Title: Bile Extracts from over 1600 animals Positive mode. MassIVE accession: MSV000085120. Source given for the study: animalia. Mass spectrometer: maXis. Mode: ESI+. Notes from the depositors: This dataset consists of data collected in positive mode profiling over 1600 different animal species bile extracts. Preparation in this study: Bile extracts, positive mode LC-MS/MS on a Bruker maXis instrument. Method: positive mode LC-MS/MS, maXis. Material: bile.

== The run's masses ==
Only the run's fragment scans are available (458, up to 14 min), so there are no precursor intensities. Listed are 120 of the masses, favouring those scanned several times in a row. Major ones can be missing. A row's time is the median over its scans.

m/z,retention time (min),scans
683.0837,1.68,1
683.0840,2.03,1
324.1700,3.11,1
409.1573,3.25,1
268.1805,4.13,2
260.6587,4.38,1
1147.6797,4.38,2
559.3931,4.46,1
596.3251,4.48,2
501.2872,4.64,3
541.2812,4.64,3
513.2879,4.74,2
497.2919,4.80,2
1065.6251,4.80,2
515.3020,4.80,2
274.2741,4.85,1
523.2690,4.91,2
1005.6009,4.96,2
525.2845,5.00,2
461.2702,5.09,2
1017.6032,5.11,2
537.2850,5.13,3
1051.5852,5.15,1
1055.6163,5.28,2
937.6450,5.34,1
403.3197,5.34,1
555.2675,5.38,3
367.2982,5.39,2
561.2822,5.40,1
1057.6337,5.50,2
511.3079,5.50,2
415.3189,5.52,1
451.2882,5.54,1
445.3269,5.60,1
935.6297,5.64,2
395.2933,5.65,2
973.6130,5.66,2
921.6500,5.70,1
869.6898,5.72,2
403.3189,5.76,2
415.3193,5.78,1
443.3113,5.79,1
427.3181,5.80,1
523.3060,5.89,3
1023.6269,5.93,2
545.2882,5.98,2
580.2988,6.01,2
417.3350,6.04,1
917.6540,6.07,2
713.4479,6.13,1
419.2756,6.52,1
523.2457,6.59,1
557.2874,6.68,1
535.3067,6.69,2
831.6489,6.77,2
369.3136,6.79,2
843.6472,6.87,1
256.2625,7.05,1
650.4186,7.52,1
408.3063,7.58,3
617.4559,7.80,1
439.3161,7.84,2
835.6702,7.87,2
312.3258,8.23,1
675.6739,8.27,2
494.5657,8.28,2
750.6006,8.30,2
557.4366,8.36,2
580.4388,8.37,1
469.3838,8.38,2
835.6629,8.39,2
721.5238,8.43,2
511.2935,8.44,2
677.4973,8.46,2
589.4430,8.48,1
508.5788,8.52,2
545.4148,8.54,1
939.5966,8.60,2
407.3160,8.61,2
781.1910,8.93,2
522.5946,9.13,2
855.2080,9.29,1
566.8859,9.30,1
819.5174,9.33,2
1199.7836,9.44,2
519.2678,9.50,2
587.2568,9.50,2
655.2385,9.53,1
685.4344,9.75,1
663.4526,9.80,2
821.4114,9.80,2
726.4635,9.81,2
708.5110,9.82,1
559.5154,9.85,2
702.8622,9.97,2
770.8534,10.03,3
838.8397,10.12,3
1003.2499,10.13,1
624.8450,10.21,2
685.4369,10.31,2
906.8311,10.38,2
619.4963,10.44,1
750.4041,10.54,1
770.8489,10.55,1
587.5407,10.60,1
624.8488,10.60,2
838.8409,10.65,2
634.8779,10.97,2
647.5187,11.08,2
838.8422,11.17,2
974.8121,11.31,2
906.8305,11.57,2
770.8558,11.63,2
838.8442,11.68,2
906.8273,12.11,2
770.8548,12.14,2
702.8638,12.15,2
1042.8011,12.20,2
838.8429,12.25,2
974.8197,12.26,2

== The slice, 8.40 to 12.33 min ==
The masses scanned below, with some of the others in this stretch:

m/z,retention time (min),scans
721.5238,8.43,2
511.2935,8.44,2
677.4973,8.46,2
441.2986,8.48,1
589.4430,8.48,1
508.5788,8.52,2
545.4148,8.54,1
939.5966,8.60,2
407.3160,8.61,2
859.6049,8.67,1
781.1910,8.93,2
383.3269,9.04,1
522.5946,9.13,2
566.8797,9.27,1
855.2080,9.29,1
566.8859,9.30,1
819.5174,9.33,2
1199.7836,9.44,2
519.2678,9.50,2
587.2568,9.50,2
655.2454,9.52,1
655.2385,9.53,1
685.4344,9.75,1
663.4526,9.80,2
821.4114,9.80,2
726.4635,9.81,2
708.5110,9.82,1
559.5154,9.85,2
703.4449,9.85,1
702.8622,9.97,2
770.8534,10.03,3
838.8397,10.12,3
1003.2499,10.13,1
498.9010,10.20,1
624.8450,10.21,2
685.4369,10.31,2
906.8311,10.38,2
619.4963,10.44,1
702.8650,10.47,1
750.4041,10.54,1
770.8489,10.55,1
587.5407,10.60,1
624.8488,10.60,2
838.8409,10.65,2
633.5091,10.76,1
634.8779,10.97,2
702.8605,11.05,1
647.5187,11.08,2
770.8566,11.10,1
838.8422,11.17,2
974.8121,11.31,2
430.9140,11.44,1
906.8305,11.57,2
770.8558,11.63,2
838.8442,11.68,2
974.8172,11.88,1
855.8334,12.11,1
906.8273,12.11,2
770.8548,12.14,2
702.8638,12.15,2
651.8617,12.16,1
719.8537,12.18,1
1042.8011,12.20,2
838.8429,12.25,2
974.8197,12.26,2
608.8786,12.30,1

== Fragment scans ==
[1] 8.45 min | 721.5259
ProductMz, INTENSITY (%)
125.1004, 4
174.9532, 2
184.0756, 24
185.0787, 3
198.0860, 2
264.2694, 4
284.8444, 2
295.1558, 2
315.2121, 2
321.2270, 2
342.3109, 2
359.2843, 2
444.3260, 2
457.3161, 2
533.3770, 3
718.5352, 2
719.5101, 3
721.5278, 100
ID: Ion C41H74N2O6P+, likely [M+H]+ of C41H73N2O6P; structure open.
Peak assignments:
- 721.5278 C41H74N2O6P+ precursor
- 533.3770 C32H54O4P+ (loss of C9H20N2O2)
- 457.3161 C24H46N2O4P+
- 315.2121 C24H27+
- 264.2694 C18H34N+
- 184.0756 C12H10NO+
- 174.9532 C3N2O5P+

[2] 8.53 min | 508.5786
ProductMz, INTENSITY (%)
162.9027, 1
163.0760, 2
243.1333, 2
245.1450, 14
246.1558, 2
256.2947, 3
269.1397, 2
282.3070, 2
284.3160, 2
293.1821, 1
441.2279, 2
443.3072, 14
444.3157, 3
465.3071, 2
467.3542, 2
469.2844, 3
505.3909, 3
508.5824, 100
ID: Ion formula C35H74N+; adduct and structure open. This scan alone may not settle the call.

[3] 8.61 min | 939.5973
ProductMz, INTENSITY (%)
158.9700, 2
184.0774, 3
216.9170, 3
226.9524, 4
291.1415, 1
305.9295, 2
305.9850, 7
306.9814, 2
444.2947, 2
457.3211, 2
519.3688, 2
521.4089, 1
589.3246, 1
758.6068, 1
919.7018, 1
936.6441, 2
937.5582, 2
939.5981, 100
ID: Ion formula probably C49H89NaO13P+. This scan alone may not settle the call.

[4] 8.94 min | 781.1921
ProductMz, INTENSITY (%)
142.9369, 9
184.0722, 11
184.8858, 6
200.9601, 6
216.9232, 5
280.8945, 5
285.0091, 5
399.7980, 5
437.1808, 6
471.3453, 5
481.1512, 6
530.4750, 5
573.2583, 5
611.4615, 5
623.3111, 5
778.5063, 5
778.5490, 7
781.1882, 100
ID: Reads as siloxane background ion. This scan alone may not settle the call.

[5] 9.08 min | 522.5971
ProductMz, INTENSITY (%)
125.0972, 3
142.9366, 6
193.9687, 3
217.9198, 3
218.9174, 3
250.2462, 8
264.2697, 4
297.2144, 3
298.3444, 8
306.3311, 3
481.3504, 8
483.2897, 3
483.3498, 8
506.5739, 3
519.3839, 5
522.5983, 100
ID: Ion formula C36H76N+; adduct and structure open. This scan alone may not settle the call.

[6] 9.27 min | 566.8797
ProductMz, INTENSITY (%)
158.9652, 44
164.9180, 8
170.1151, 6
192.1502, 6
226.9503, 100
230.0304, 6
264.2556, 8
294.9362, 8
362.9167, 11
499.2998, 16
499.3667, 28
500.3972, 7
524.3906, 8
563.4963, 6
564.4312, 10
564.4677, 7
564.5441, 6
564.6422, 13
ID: Reads as inorganic or metal-containing ion. This scan alone may not settle the call.

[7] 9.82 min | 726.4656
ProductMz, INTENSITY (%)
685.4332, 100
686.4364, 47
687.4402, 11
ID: Ion formula C32H74NO12P2+; adduct and structure open. Another ion of the same compound would help confirm this.

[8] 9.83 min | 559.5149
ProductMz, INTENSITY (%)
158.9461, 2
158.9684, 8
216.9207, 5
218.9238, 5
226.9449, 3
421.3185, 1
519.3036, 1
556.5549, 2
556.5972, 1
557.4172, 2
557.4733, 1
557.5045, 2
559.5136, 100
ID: Reads as inorganic or metal-containing ion. This scan alone may not settle the call.

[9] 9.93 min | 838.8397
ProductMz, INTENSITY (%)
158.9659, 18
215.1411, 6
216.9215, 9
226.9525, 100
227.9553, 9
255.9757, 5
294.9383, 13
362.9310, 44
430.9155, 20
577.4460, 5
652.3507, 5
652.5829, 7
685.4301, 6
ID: Reads as salt cluster ion.

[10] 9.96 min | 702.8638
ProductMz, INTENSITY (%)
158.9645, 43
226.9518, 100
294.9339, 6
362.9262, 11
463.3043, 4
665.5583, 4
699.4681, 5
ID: Reads as salt cluster ion.

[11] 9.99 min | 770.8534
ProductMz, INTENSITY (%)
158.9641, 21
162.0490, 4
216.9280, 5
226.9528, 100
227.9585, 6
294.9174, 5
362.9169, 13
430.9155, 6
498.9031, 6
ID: Reads as salt cluster ion. This scan alone may not settle the call.

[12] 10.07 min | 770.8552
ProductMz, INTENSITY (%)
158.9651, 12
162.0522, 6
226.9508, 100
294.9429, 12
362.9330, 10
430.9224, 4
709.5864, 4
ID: Reads as salt cluster ion.

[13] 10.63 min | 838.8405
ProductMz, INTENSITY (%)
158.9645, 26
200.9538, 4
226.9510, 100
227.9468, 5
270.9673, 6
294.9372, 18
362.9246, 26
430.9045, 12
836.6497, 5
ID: Reads as salt cluster ion.

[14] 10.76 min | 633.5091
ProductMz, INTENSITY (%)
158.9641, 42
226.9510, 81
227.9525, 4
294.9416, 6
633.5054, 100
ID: Reads as inorganic or metal-containing ion.

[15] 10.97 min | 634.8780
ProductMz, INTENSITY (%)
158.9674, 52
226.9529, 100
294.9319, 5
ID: Reads as salt cluster ion.

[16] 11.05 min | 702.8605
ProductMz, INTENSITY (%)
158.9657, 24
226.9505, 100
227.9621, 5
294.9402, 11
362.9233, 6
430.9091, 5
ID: Reads as salt cluster ion. This scan alone may not settle the call.

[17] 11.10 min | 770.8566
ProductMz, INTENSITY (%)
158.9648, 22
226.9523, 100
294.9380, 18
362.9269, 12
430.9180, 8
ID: Reads as salt cluster ion.

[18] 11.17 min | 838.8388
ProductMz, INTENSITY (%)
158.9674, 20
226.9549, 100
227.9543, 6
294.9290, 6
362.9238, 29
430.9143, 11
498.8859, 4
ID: Reads as salt cluster ion.

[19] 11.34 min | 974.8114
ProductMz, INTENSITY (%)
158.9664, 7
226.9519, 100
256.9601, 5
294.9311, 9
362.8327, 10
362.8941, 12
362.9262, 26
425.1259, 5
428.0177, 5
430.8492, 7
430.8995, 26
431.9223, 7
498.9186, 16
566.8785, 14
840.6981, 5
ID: Ion formula probably C63H108NO6+. This scan alone may not settle the call. Some main peaks are unassigned, so the spectrum may be mixed.

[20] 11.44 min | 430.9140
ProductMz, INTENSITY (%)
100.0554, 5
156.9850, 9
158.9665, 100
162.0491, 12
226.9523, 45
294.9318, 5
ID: Reads as salt cluster ion.

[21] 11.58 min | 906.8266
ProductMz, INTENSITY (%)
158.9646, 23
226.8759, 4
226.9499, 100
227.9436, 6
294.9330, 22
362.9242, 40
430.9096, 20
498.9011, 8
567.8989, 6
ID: Reads as salt cluster ion.

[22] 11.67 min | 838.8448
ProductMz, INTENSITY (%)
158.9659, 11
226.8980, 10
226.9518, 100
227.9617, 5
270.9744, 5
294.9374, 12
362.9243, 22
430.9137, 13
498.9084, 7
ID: Reads as salt cluster ion (C12H8O20F6Na11+).

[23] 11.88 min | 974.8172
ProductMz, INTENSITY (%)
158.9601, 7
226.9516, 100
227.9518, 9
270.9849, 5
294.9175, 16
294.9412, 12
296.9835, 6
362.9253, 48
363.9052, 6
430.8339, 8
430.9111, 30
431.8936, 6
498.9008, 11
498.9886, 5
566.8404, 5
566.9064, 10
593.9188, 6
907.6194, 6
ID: Ion formula probably C63H108NO6+. This scan alone may not settle the call. Some main peaks are unassigned, so the spectrum may be mixed.

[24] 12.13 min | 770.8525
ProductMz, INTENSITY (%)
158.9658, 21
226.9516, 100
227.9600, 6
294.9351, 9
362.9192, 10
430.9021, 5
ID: Reads as salt cluster ion.

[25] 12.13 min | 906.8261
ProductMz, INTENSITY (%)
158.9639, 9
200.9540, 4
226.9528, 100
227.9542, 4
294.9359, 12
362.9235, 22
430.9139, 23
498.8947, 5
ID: Reads as salt cluster ion.

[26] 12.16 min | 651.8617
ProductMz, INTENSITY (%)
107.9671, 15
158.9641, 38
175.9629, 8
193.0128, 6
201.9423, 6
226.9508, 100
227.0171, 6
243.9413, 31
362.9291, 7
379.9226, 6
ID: Reads as inorganic or metal-containing ion.

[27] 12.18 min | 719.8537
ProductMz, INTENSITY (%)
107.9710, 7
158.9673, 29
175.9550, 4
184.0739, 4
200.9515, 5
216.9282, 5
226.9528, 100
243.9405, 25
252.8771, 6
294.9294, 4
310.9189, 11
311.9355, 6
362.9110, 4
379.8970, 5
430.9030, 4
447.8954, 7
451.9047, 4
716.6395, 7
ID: Reads as salt cluster ion (C9H9NO21Na11+).

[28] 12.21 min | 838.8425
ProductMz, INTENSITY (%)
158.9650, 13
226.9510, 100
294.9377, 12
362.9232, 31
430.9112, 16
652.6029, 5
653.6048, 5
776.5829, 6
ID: Reads as salt cluster ion.

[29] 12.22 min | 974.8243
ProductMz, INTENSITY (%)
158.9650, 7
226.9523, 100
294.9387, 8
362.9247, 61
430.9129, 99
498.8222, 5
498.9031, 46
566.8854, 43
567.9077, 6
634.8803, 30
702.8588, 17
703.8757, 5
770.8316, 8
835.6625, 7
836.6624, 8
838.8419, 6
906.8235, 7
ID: Reads as salt cluster ion (C14H14O28Na15+).

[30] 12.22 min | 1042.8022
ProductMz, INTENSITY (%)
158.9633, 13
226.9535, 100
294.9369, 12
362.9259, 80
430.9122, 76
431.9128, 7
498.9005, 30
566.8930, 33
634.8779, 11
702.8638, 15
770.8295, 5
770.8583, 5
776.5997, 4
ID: Reads as salt cluster ion.

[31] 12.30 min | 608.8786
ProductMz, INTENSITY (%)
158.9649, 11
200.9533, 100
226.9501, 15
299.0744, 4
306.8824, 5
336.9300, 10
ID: Reads as inorganic or metal-containing ion.

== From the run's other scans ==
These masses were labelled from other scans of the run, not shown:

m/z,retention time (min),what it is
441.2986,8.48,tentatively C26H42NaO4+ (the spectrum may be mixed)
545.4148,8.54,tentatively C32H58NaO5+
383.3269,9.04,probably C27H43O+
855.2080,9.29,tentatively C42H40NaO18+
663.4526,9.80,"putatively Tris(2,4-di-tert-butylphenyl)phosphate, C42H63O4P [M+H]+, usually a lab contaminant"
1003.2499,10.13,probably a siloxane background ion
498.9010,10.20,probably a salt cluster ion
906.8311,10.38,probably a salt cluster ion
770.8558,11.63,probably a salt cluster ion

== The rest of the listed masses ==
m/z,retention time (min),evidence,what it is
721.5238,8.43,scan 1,probably C41H73N2O6P [M+H]+
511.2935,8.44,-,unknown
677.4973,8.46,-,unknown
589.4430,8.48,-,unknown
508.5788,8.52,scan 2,probably C35H74N+
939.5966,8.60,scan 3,tentatively C49H89NaO13P+
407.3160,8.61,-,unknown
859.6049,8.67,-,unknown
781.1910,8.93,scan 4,probably a siloxane background ion
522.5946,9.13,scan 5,probably C36H76N+
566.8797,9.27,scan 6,probably an inorganic or metal-containing ion
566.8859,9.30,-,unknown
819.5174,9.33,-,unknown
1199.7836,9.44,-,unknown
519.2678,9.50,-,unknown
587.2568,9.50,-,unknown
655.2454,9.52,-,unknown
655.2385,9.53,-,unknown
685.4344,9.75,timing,"probably [M+Na]+ of the molecule that gives 663.4526 (putatively Tris(2,4-di-tert-butylphenyl)phosphate), usually a lab contaminant"
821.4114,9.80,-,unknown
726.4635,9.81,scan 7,probably C32H74NO12P2+
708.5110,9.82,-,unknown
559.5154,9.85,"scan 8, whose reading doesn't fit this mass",unknown
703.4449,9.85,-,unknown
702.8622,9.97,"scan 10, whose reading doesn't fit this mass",unknown
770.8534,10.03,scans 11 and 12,probably a salt cluster ion
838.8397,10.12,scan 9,probably a salt cluster ion
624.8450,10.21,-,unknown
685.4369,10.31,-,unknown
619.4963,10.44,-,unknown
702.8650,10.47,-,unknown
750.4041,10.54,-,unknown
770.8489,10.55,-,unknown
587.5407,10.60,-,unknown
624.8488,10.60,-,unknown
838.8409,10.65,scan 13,probably a salt cluster ion
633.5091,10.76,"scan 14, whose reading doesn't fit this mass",unknown
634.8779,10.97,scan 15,probably a salt cluster ion
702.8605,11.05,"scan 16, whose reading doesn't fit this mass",unknown
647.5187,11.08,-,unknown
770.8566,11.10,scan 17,probably a salt cluster ion
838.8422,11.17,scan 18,probably a salt cluster ion
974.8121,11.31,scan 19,tentatively C63H108NO6+ (the spectrum may be mixed)
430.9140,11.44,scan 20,probably a salt cluster ion
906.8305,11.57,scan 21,probably a salt cluster ion
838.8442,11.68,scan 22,probably a salt cluster ion
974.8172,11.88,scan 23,tentatively C63H108NO6+ (the spectrum may be mixed)
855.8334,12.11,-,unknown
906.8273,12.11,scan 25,probably a salt cluster ion
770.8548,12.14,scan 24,probably a salt cluster ion
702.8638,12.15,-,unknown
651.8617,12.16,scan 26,probably an inorganic or metal-containing ion
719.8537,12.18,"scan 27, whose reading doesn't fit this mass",unknown
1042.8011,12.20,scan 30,probably a salt cluster ion
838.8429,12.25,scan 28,probably a salt cluster ion
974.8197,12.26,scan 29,probably a salt cluster ion
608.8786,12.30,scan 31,probably an inorganic or metal-containing ion

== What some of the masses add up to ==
- At 9.80 min, 2 masses probably come from one molecule, putatively Tris(2,4-di-tert-butylphenyl)phosphate (C42H63O4P), usually a lab contaminant: 663.4526 [M+H]+ and 685.4344 [M+Na]+.